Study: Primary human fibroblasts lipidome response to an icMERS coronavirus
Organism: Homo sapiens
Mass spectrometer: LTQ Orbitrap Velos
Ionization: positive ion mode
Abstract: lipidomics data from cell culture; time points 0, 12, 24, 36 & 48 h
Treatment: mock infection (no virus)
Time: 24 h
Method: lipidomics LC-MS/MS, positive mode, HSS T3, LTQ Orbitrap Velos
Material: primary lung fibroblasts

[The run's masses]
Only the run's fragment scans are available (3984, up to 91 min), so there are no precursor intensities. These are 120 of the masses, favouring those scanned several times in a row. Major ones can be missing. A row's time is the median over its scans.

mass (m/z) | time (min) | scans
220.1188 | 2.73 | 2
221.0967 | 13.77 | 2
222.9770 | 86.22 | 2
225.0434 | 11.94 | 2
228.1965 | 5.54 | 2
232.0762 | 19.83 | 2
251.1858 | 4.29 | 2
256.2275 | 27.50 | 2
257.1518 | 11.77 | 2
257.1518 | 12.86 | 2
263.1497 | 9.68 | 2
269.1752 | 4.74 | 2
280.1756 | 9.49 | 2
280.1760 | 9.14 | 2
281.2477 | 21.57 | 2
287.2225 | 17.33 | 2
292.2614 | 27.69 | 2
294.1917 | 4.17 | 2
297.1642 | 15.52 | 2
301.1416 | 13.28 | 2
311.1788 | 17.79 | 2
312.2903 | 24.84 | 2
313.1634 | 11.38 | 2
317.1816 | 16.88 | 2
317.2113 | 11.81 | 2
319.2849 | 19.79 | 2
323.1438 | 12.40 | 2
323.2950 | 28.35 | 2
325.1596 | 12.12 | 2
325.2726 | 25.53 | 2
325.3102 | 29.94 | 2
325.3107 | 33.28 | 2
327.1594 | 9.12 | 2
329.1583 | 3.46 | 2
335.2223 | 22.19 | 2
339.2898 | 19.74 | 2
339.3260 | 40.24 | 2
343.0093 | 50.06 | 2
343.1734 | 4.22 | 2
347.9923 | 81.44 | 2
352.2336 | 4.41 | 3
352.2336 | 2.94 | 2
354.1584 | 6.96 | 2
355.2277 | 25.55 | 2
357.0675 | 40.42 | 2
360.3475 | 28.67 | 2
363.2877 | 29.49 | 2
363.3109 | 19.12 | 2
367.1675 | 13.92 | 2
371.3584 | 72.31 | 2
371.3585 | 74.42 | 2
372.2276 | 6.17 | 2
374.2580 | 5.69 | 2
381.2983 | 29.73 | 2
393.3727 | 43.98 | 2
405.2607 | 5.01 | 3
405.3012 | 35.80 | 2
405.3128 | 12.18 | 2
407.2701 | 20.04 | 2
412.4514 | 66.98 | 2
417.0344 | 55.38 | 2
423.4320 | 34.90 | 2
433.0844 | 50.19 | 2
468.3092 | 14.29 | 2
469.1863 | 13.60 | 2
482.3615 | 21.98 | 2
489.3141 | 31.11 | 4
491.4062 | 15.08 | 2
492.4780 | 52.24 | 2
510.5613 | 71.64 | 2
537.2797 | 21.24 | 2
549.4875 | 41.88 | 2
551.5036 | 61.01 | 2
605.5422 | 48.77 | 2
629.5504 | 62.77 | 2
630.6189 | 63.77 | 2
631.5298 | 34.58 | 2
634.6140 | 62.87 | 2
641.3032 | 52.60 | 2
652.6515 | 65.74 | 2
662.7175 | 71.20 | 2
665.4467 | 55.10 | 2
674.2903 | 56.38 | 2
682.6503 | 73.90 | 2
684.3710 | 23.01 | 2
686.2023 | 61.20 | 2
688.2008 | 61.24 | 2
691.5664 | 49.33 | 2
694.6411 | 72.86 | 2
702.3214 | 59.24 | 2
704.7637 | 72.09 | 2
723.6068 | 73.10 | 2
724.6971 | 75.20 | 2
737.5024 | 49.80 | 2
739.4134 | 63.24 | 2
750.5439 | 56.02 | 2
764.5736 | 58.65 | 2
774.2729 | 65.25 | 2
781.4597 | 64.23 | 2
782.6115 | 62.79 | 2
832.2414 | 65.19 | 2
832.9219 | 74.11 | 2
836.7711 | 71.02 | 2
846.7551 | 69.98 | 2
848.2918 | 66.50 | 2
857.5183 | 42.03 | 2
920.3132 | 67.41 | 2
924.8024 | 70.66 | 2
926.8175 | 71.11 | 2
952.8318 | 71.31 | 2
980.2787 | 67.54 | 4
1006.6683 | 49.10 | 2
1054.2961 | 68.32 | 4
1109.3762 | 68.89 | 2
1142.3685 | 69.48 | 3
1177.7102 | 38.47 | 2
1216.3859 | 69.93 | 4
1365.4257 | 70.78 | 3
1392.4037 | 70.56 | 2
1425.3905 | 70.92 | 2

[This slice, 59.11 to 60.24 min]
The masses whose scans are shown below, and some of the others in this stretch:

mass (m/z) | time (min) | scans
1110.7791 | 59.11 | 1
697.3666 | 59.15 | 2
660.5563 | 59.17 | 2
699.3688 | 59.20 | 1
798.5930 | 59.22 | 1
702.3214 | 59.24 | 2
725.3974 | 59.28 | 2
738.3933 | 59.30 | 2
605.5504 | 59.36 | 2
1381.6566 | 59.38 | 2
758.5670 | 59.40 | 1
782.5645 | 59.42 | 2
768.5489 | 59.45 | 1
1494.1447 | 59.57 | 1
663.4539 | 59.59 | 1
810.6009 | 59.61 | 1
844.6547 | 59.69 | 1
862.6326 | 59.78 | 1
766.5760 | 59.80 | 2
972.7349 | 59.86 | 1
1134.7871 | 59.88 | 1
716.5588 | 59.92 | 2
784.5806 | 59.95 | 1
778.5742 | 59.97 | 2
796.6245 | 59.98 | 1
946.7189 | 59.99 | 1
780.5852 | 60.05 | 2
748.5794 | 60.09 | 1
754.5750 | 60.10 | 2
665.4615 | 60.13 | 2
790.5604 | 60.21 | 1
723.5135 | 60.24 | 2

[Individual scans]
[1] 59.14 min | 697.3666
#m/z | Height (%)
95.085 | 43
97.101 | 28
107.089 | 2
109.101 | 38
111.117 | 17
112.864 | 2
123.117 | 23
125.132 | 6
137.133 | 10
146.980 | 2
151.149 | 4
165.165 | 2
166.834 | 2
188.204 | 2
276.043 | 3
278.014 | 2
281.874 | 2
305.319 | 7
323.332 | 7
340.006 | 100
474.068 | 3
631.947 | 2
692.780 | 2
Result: Small ions: 137.133 C10H17+, 125.132 C9H17+, 123.117 C9H15+, 111.117 C8H15+, 109.101 C8H13+, 97.101 C7H13+, 95.085 C7H11+. No confident formula. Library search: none.

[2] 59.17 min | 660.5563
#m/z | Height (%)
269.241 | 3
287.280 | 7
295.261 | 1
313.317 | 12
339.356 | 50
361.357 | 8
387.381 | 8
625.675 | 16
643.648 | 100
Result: The ion is C41H74NO5+. This scan alone may not settle the call. Much of the strong signal is not assigned to this ion.

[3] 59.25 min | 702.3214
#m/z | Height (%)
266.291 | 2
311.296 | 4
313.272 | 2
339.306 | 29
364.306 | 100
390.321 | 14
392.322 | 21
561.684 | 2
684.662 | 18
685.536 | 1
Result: Formula candidates: C39H48N3O7S+, score 0.09. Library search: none.

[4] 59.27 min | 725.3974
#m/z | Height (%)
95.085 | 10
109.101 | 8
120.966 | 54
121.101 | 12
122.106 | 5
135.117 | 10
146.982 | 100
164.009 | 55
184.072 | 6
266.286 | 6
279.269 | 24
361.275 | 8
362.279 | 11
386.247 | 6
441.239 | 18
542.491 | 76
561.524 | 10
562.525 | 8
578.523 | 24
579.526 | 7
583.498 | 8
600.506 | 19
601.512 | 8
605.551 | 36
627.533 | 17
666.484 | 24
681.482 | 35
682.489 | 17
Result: Small ions: 135.117 C10H15+, 121.101 C9H13+, 109.101 C8H13+. No confident formula. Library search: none.

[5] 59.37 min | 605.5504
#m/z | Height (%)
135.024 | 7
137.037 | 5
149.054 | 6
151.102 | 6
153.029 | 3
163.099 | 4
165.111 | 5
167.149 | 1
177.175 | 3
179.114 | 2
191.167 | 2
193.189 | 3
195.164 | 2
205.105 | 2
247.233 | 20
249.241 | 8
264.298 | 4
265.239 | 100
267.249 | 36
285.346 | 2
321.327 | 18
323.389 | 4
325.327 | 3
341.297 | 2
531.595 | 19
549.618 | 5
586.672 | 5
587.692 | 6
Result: Tentative composition C39H73O4+. This scan alone may not settle the call. Much of the strong signal is not assigned to this ion.

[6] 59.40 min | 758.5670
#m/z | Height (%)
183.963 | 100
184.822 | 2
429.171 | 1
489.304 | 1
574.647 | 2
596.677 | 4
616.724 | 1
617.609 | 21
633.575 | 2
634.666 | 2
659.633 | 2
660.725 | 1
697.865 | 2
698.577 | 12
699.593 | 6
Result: Tentative composition C42H81NO8P+. This scan alone may not settle the call.

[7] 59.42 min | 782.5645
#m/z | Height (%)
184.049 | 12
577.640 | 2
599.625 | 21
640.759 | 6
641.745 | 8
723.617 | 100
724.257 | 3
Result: Tentative composition C42H82NNaO8P+. This scan alone may not settle the call. Much of the strong signal is not assigned to this ion.

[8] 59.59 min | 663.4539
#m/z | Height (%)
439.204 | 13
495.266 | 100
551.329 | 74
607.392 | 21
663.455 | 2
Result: [M+H]+ of C42H63O4P, probably Tris(2,4-di-tert-butylphenyl)phosphate, CC(C)(C)c1ccc(OP(=O)(Oc2ccc(C(C)(C)C)cc2C(C)(C)C)Oc2ccc(C(C)(C)C)cc2C(C)(C)C)c(C(C)(C)C)c1. Estimated probability 0.80. Likely class: Organic phosphoric acids and derivatives.
Candidates for C42H63O4P [M+H]+, with the chance of each: 80% Tris(2,4-di-tert-butylphenyl)phosphate, CC(C)(C)c1ccc(OP(=O)(Oc2ccc(C(C)(C)C)cc2C(C)(C)C)Oc2ccc(C(C)(C)C)cc2C(C)(C)C)c(C(C)(C)C)c1; 4% tris(3,5-ditert-butylphenyl) phosphate, CC(C)(C)c1cc(OP(=O)(Oc2cc(C(C)(C)C)cc(C(C)(C)C)c2)Oc2cc(C(C)(C)C)cc(C(C)(C)C)c2)cc(C(C)(C)C)c1; 16% something else
Peaks: m/z 439.204 C26H32O4P+; m/z 495.266 C30H40O4P+; m/z 551.329 C34H48O4P+; m/z 607.392 C38H56O4P+ loss of C4H8; m/z 663.455 precursor

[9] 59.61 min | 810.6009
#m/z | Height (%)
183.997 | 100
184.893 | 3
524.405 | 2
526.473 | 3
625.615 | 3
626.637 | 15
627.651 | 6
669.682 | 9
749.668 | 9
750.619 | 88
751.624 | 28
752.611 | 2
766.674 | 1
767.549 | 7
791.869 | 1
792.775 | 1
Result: Tentative composition C46H85NO8P+. Much of the strong signal is not assigned to this ion.

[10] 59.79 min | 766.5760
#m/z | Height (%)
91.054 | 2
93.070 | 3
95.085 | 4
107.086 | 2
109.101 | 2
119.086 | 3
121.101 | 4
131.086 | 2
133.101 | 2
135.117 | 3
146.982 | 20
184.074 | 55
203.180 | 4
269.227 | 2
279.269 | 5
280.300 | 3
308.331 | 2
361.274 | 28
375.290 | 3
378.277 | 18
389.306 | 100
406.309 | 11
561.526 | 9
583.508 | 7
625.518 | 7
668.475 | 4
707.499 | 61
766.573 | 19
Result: The ion is C44H81NO7P+. Estimated probability 0.99. Likely class: Glycerophospholipids.
Peaks: m/z 184.074 C5H15NO4P+; m/z 203.180 C15H23+; m/z 279.269 C19H35O+; m/z 361.274 C23H37O3+; m/z 378.277 C19H41NO4P+; m/z 389.306 C25H41O3+; m/z 406.309 C21H45NO4P+; m/z 561.526 C37H69O3+; m/z 583.508 C39H67O3+; m/z 707.499 C41H72O7P+ loss of C3H9N; m/z 766.573 precursor

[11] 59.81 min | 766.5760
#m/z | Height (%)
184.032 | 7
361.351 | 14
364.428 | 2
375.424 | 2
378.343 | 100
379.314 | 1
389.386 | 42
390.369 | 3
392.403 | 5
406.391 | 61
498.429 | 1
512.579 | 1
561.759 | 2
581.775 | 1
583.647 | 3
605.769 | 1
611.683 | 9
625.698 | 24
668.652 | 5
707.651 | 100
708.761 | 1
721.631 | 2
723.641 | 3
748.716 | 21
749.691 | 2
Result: Tentative composition C44H81NO7P+. Much of the strong signal is not assigned to this ion.

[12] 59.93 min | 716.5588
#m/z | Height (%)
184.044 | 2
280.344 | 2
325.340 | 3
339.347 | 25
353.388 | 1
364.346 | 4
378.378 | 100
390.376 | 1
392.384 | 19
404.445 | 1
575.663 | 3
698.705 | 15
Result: The ion is C40H79NO7P+. This scan alone may not settle the call. Much of the strong signal is not assigned to this ion.

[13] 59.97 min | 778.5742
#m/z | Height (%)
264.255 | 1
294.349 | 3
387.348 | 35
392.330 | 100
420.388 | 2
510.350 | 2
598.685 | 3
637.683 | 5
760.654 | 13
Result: The ion is C45H81NO7P+. Estimated probability 0.98. Likely class: Glycerophospholipids. This scan alone may not settle the call.
Peaks: m/z 387.348 C23H47O4+; m/z 392.330 C21H47NO3P+

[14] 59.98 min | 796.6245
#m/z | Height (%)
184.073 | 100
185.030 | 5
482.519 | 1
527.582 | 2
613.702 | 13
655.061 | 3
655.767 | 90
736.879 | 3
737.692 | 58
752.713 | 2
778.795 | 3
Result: [M+H]+ of PC O-38:4, C46H86NO7P (rule-based lipid annotation). Sum composition; the individual chains are not resolved.
Peaks: m/z 184.073 C5H15NO4P+

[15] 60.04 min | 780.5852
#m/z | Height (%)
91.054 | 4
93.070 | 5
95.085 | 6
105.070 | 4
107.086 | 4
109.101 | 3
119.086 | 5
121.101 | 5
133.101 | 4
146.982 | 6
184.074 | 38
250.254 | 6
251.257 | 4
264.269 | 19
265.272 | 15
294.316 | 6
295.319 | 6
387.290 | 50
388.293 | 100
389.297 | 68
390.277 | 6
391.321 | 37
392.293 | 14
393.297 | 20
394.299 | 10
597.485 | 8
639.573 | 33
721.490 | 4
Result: Tentative composition C45H81NO7P+. The selected precursor is its M+2 isotope peak. Estimated probability 0.61.

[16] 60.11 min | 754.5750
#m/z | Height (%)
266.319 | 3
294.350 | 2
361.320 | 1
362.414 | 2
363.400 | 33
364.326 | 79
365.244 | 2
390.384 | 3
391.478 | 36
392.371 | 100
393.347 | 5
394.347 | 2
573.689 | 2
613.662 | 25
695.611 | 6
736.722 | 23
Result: The ion is C43H81NO7P+. This scan alone may not settle the call. Much of the strong signal is not assigned to this ion.

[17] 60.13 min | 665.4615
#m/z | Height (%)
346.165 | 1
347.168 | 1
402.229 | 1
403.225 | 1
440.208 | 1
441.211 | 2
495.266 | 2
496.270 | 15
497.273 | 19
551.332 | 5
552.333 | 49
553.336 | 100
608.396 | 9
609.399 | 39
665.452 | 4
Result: Tentative composition C42H64O4P+. The selected precursor is its M+2 isotope peak.

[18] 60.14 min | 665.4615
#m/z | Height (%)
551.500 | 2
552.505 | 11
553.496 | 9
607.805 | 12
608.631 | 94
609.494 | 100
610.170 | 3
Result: Tentative composition C42H64O4P+. The selected precursor is its M+2 isotope peak.

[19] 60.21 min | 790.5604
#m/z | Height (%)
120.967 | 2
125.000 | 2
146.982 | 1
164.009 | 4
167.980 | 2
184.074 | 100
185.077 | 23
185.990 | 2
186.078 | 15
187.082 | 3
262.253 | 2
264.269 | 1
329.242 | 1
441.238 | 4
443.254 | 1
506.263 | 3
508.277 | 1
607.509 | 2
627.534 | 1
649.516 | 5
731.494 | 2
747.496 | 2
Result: A weak lead: PS 36:1, C42H80NO10P, [M+H]+. This spectrum alone may not be enough to confirm it. Estimated probability 0.57.
Peaks: m/z 184.074 C5H15NO4P+; m/z 649.516 C36H74O7P+

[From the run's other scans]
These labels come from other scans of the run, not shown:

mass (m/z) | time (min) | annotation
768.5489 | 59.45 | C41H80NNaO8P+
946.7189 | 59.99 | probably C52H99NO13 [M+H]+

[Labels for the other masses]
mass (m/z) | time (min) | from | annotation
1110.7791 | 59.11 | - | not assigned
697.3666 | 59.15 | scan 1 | not assigned
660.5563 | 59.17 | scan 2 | probably C41H74NO5+ (the spectrum may be mixed)
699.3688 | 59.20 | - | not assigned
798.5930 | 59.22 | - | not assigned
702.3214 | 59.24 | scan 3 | not assigned
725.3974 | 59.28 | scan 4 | not assigned
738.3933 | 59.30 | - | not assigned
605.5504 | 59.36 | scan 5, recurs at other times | tentatively C39H73O4+ (the spectrum may be mixed) (perhaps background, or a peak's tail)
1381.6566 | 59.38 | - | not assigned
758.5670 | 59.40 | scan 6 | tentatively C42H81NO8P+
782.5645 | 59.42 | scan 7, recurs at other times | tentatively C42H82NNaO8P+ (the spectrum may be mixed) (perhaps background, or a peak's tail)
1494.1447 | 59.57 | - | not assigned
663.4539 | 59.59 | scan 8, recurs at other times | likely Tris(2,4-di-tert-butylphenyl)phosphate, C42H63O4P [M+H]+, usually a lab contaminant (perhaps background, or a peak's tail)
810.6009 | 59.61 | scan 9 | tentatively C46H85NO8P+ (the spectrum may be mixed)
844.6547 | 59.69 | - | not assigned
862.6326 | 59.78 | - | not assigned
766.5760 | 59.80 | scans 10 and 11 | C44H81NO7P+
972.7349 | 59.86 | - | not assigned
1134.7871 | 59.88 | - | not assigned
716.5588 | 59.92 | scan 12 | probably C40H79NO7P+ (the spectrum may be mixed)
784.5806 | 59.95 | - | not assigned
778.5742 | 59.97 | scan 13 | probably C45H81NO7P+
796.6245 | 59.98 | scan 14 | PC O-38:4, C46H86NO7P [M+H]+
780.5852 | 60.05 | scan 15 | perhaps an isotope peak of C45H81NO7P+
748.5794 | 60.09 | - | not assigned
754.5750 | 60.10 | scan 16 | probably C43H81NO7P+ (the spectrum may be mixed)
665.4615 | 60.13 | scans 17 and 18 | perhaps an isotope peak of C42H64O4P+
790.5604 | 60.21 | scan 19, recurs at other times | tentatively PS 36:1, C42H80NO10P [M+H]+ (perhaps background, or a peak's tail)
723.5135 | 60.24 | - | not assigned